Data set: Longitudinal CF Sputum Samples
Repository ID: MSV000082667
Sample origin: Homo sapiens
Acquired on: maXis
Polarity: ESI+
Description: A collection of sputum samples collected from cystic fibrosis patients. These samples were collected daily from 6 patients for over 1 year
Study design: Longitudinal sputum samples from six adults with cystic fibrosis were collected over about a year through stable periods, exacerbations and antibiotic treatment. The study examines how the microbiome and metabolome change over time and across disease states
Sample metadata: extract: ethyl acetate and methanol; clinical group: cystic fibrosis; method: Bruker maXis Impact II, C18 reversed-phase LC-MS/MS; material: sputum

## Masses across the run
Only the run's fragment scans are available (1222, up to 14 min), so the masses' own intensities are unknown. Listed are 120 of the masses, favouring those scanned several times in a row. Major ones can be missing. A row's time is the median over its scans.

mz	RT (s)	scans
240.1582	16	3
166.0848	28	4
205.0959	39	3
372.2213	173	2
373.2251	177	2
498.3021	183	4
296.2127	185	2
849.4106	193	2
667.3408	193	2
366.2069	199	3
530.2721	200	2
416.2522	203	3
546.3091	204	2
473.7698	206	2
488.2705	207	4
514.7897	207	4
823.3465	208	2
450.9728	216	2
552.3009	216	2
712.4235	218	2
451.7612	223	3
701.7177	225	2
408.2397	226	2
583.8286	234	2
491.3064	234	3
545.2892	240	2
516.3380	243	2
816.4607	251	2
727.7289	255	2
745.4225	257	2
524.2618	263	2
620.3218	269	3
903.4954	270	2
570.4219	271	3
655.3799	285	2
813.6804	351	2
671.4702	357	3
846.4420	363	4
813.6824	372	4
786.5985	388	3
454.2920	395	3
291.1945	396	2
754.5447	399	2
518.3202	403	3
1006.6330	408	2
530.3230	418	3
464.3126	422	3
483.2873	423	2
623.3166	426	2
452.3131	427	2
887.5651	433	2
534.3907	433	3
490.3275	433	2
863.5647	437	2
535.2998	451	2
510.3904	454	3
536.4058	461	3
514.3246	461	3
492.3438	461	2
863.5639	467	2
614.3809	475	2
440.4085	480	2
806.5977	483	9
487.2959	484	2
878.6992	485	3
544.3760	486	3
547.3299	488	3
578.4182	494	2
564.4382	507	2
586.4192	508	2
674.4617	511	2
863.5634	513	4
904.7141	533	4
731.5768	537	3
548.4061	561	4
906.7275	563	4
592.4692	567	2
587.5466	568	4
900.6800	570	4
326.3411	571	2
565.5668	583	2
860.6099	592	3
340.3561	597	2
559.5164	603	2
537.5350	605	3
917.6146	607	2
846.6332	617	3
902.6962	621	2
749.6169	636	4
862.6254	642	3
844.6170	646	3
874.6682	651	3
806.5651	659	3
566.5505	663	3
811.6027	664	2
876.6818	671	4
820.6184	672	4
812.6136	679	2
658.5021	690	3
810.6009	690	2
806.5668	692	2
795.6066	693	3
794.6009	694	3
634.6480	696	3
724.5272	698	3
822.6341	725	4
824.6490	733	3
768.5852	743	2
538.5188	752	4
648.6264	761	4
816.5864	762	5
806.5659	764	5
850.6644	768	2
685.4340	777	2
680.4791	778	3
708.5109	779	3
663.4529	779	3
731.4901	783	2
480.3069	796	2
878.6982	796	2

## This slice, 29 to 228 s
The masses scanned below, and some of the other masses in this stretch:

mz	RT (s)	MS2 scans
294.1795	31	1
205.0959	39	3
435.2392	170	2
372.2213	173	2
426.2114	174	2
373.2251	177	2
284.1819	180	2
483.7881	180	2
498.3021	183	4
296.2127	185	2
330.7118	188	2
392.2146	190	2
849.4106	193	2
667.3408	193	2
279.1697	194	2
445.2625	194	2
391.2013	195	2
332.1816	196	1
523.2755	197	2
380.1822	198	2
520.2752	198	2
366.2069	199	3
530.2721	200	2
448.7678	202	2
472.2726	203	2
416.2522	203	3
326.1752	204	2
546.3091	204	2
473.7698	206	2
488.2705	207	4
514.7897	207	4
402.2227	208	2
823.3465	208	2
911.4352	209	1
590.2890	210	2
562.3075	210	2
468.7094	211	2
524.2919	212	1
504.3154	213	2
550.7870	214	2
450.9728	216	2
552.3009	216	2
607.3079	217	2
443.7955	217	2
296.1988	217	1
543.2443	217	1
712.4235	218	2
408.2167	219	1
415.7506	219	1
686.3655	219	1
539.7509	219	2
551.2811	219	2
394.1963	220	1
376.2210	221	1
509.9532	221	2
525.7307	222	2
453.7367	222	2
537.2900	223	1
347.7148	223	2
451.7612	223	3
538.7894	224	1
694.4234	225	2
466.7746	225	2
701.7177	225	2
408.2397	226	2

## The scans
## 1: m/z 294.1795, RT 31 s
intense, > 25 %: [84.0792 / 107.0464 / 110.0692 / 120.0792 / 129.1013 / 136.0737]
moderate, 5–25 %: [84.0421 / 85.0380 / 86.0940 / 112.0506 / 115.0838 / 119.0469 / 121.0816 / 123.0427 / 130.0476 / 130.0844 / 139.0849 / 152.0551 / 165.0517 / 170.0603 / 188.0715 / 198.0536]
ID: By mass alone: 120.0792 C8H10N+. No confident formula. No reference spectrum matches.

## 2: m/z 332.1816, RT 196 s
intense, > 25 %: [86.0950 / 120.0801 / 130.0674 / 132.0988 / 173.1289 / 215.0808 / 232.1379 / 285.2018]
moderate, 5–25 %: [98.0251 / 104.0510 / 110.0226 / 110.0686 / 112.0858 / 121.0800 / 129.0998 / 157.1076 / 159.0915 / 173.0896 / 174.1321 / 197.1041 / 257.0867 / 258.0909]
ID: By mass alone: 120.0801 C8H10N+, 112.0858 C5H10N3+, 110.0226 C5H4NO2+, 86.0950 C5H12N+. No confident formula. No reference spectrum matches.

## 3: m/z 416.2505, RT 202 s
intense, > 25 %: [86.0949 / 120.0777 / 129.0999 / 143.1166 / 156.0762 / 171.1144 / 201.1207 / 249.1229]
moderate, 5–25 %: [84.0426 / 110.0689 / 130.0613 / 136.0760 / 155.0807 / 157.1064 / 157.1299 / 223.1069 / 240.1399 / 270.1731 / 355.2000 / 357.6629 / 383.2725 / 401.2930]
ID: Ion formula probably C18H34N5O6+. The call may need more than this one scan. Estimated probability 0.53.
Fragment ions:
  86.0949 = C5H12N+
  143.1166 = C7H15N2O+
  155.0807 = C7H11N2O2+
  156.0762 = C6H10N3O2+
  157.1064 = C6H13N4O+
  223.1069 = C11H15N2O3+

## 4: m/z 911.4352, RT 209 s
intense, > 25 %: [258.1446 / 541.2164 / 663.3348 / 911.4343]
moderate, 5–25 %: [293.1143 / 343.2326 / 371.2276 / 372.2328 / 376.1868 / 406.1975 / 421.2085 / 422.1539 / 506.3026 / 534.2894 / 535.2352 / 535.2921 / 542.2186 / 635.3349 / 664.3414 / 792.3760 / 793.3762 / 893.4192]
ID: Losses from the precursor: H2O to 893.4192. No confident formula. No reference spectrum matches.

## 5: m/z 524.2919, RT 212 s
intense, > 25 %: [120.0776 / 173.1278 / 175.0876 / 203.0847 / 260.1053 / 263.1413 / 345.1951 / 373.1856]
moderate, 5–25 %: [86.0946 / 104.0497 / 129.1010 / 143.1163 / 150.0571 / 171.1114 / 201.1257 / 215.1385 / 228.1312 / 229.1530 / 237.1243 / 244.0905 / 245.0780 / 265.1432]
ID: By mass alone: 104.0497 C7H6N+. No confident formula. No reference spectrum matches.

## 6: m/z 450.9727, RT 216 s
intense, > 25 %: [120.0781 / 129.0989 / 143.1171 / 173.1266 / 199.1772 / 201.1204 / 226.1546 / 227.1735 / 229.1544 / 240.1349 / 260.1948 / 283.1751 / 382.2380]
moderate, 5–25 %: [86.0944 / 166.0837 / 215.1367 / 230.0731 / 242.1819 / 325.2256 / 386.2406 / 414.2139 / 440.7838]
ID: By mass alone: 143.1171 C7H15N2O+. No confident formula. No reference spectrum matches.

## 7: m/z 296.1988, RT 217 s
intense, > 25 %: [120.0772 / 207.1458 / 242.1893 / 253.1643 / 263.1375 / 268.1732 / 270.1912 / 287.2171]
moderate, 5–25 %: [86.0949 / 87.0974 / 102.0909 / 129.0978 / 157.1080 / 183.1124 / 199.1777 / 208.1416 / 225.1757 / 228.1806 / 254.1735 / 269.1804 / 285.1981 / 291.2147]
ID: By mass alone: 102.0909 C5H12NO+, 86.0949 C5H12N+. No confident formula. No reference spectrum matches.

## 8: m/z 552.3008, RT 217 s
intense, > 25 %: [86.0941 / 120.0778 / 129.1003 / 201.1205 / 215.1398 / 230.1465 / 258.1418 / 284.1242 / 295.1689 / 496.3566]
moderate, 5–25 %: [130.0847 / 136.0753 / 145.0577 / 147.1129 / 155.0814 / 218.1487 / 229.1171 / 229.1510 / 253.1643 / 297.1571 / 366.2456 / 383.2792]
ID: Ion formula probably C26H42N5O8+. Estimated probability 0.56.
Fragment ions:
  130.0847 = C6H12NO2+
  136.0753 = C8H10NO+
  155.0814 = C7H11N2O2+
  215.1398 = C13H17N3+•
  218.1487 = C9H20N3O3+
  229.1171 = C10H17N2O4+
  253.1643 = C12H21N4O2+
  258.1418 = C11H20N3O4+
  297.1571 = C18H21N2O2+

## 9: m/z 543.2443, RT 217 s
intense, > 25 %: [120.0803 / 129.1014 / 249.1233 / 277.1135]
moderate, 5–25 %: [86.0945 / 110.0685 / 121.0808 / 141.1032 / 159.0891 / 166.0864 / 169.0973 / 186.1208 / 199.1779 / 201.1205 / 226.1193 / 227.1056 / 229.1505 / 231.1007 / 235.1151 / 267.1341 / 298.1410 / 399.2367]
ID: Ion C27H35N4O8+, likely [M+H]+ of C27H34N4O8; structure open. Estimated probability 0.80.
Possible structures for C27H34N4O8 [M+H]+ (probability):
  13% CC(O)C(NC(=O)C(CCC(=O)O)NC(=O)C(N)Cc1ccccc1)C(=O)NC(Cc1ccccc1)C(=O)O (in silico)
  87% something else
Fragment ions:
  120.0803 = C8H10N+
  129.1014 = C6H13N2O+
  227.1056 = C15H15O2+
  231.1007 = C14H15O3+
  235.1151 = C10H19O6+
  249.1233 = C16H15N3+•
  267.1341 = C16H17N3O+•
  298.1410 = C18H20NO3+

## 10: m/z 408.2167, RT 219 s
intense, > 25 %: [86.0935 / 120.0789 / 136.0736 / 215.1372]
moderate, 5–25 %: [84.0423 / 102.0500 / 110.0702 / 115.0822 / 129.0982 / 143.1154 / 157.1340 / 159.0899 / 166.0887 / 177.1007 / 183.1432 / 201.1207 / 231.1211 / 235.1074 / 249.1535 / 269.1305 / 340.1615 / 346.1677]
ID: Ion formula probably C25H30NO4+. A better scan would help confirm this. Much of the strong signal is not assigned to this ion.

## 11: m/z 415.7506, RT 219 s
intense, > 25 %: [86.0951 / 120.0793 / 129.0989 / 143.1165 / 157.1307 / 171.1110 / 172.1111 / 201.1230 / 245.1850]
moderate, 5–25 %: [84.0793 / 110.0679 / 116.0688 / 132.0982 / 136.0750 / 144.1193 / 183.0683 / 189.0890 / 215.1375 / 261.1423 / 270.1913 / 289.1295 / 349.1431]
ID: By mass alone: 172.1111 C12H14N+, 136.0750 C8H10NO+, 120.0793 C8H10N+, 86.0951 C5H12N+, 84.0793 C5H10N+. No confident formula. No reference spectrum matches.

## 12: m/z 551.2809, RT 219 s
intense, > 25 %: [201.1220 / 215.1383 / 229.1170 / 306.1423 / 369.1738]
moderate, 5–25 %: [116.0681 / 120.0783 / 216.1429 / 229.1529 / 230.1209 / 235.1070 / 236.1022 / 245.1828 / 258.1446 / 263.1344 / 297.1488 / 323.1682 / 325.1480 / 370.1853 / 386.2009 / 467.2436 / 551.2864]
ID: Ion C25H39N6O8+, likely [M+H]+ of C25H38N6O8; structure open. A better scan would help confirm this. Estimated probability 0.91.
Fragment ions:
  201.1220 = C9H17N2O3+
  215.1383 = C10H19N2O3+
  229.1529 = C11H21N2O3+
  235.1070 = C12H15N2O3+
  236.1022 = C11H14N3O3+
  297.1488 = C8H21N6O6+
  306.1423 = C15H20N3O4+
  325.1480 = C14H21N4O5+
  369.1738 = C16H25N4O6+
  386.2009 = C16H28N5O6+

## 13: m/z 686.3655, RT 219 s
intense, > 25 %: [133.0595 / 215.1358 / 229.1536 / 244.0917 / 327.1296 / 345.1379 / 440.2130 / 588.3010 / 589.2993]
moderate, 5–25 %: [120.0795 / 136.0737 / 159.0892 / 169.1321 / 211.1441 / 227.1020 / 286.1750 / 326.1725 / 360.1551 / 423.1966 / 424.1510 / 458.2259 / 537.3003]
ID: Ion formula probably C30H52N7O11+. A better scan would help confirm this. Estimated probability 0.60.
Fragment ions:
  120.0795 = C8H10N+
  133.0595 = C4H9N2O3+
  136.0737 = C6H8N4+•
  169.1321 = C9H17N2O+
  229.1536 = C11H21N2O3+
  326.1725 = C20H24NO3+
  588.3010 = C29H42N5O8+
  589.2993 = C24H43N7O10+•

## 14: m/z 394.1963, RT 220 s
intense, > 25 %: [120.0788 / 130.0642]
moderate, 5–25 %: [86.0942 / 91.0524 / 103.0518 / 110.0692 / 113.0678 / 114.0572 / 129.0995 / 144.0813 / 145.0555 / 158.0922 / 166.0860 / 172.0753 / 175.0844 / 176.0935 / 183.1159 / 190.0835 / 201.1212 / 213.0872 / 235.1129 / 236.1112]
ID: The ion is C19H28N3O6+. A better scan would help confirm this.

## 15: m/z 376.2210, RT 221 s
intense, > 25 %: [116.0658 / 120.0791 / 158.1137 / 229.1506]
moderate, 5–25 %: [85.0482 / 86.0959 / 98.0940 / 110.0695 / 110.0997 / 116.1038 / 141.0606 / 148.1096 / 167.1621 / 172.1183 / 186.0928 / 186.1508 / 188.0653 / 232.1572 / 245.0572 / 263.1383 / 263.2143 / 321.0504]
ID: Ion formula probably C20H30N3O4+.

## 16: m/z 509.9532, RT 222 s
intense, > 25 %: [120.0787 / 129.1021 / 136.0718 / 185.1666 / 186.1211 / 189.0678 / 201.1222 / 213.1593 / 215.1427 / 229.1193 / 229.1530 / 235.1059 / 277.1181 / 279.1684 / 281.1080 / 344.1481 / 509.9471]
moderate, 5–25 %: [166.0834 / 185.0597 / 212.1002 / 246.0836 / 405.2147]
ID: By mass alone: 129.1021 C6H13N2O+. No confident formula. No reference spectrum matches.

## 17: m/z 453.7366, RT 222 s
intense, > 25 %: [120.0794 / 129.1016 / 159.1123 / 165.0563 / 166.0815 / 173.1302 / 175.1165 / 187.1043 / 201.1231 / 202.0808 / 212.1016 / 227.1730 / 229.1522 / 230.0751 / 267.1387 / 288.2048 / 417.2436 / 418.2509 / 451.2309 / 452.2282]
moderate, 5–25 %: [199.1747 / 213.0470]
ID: By mass alone: 129.1016 C6H13N2O+, 120.0794 C8H10N+. No confident formula. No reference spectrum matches.

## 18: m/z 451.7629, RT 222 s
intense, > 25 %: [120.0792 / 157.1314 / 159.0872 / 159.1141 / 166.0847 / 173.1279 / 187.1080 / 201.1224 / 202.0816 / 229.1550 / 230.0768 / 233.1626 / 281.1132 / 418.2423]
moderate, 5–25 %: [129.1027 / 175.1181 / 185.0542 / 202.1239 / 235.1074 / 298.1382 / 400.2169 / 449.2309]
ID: By mass alone: 120.0792 C8H10N+. No confident formula. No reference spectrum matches.

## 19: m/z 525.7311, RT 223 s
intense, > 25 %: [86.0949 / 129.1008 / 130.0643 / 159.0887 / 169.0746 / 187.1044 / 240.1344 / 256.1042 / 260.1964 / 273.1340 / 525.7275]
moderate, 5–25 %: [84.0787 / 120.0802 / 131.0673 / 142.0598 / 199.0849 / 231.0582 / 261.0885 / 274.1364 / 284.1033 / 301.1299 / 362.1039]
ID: By mass alone: 142.0598 C5H8N3O2+, 130.0643 C9H8N+, 120.0802 C8H10N+. No confident formula. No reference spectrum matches.

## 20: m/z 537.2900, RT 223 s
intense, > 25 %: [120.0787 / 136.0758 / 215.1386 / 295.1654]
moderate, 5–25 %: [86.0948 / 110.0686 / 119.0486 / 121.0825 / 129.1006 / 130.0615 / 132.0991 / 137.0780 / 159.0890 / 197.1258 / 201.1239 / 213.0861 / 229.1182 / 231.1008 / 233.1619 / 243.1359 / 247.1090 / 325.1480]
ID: Ion formula probably C26H41N4O8+. Estimated probability 0.59.
Fragment ions:
  119.0486 = C8H7O+
  129.1006 = C6H13N2O+
  201.1239 = C12H15N3+•
  213.0861 = C9H13N2O4+
  215.1386 = C10H19N2O3+
  229.1182 = C13H15N3O+•
  231.1008 = C14H15O3+
  233.1619 = C14H21N2O+
  243.1359 = C16H19O2+
  247.1090 = C18H15O+
  295.1654 = C18H21N3O+•
  325.1480 = C14H21N4O5+

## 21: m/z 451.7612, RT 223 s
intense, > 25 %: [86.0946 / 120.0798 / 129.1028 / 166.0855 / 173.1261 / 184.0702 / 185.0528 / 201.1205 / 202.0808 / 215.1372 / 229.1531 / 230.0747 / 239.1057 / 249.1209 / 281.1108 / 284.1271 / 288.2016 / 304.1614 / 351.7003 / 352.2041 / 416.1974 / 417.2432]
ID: By mass alone: 120.0798 C8H10N+. No confident formula. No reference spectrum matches.

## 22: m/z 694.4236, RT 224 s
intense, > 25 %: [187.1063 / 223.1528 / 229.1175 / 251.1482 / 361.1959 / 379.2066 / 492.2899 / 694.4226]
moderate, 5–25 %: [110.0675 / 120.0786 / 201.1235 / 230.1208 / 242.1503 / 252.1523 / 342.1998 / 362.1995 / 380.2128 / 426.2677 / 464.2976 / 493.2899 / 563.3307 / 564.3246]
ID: Ion C32H56N9O8+, likely [M+H]+ of C32H55N9O8; structure open. Estimated probability 0.90.
Fragment ions:
  187.1063 = C8H15N2O3+
  464.2976 = C26H42NO6+
  694.4226 = C32H56N9O8+ (precursor)

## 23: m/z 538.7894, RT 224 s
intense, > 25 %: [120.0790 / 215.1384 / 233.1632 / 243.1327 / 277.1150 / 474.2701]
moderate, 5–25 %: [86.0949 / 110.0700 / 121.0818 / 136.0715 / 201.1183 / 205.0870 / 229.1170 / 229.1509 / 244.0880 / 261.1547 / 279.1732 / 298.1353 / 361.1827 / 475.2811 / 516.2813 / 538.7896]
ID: By mass alone: 110.0700 C5H8N3+, 86.0949 C5H12N+. No confident formula. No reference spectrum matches.

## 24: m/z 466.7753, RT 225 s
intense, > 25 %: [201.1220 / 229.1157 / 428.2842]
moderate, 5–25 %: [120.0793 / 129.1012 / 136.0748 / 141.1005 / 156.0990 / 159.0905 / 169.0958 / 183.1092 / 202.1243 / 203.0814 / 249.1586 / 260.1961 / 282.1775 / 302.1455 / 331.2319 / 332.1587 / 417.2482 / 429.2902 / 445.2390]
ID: By mass alone: 159.0905 C10H11N2+, 120.0793 C8H10N+. No confident formula. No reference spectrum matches.

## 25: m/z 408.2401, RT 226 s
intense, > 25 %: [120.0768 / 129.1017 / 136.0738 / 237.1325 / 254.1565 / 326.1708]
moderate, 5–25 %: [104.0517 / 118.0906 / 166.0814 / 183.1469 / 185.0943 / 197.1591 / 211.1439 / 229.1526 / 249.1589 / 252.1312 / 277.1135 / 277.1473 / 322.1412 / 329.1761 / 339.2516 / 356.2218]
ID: By mass alone: 129.1017 C6H13N2O+. No confident formula. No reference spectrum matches.

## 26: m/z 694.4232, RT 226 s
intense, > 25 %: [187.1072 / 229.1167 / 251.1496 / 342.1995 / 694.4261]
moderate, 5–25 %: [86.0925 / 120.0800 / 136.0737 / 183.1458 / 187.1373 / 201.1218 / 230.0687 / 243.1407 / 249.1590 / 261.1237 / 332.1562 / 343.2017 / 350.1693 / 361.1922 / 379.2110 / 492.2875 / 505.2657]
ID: Ion C32H56N9O8+, likely [M+H]+ of C32H55N9O8; structure open. A better scan would help confirm this. Estimated probability 0.85.
Fragment ions:
  120.0800 = C8H10N+
  136.0737 = C6H8N4+•
  187.1072 = C8H15N2O3+
  201.1218 = C9H17N2O3+
  229.1167 = C10H17N2O4+
  230.0687 = C15H8N3+
  249.1590 = C14H21N2O2+
  332.1562 = C13H18N9O2+
  694.4261 = C32H56N9O8+ (precursor)

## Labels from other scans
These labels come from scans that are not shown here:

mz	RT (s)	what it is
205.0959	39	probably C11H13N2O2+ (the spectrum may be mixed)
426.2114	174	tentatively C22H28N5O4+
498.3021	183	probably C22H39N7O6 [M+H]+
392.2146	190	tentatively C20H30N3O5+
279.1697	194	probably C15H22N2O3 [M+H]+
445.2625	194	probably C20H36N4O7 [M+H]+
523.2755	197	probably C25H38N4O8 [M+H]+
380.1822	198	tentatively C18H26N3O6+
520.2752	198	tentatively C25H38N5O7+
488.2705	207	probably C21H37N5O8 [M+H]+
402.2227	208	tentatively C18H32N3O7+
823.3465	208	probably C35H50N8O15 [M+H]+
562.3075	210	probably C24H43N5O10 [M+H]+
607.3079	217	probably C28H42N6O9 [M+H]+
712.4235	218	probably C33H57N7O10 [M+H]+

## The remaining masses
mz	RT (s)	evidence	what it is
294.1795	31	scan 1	unknown
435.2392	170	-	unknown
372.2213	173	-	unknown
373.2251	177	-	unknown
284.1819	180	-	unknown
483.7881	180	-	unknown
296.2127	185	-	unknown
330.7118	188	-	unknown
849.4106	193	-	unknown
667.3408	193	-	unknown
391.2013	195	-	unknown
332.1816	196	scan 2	unknown
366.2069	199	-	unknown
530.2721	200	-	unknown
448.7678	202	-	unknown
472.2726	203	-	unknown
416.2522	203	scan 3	tentatively C18H34N5O6+
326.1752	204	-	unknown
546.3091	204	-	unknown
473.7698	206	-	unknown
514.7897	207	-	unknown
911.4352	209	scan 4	unknown
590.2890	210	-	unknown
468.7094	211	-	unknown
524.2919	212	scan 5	unknown
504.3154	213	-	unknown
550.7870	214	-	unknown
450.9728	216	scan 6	unknown
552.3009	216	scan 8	tentatively C26H42N5O8+
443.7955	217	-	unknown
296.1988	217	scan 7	unknown
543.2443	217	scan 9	probably C27H34N4O8 [M+H]+
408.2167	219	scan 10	tentatively C25H30NO4+ (the spectrum may be mixed)
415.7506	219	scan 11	unknown
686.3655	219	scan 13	tentatively C30H52N7O11+
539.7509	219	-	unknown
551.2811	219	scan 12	probably C25H38N6O8 [M+H]+
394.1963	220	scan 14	probably C19H28N3O6+
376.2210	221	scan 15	tentatively C20H30N3O4+
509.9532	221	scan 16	unknown
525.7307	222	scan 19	unknown
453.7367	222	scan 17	unknown
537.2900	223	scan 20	tentatively C26H41N4O8+
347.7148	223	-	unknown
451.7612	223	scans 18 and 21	unknown
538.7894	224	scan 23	unknown
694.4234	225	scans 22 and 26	probably C32H55N9O8 [M+H]+
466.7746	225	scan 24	unknown
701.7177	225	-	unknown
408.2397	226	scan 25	unknown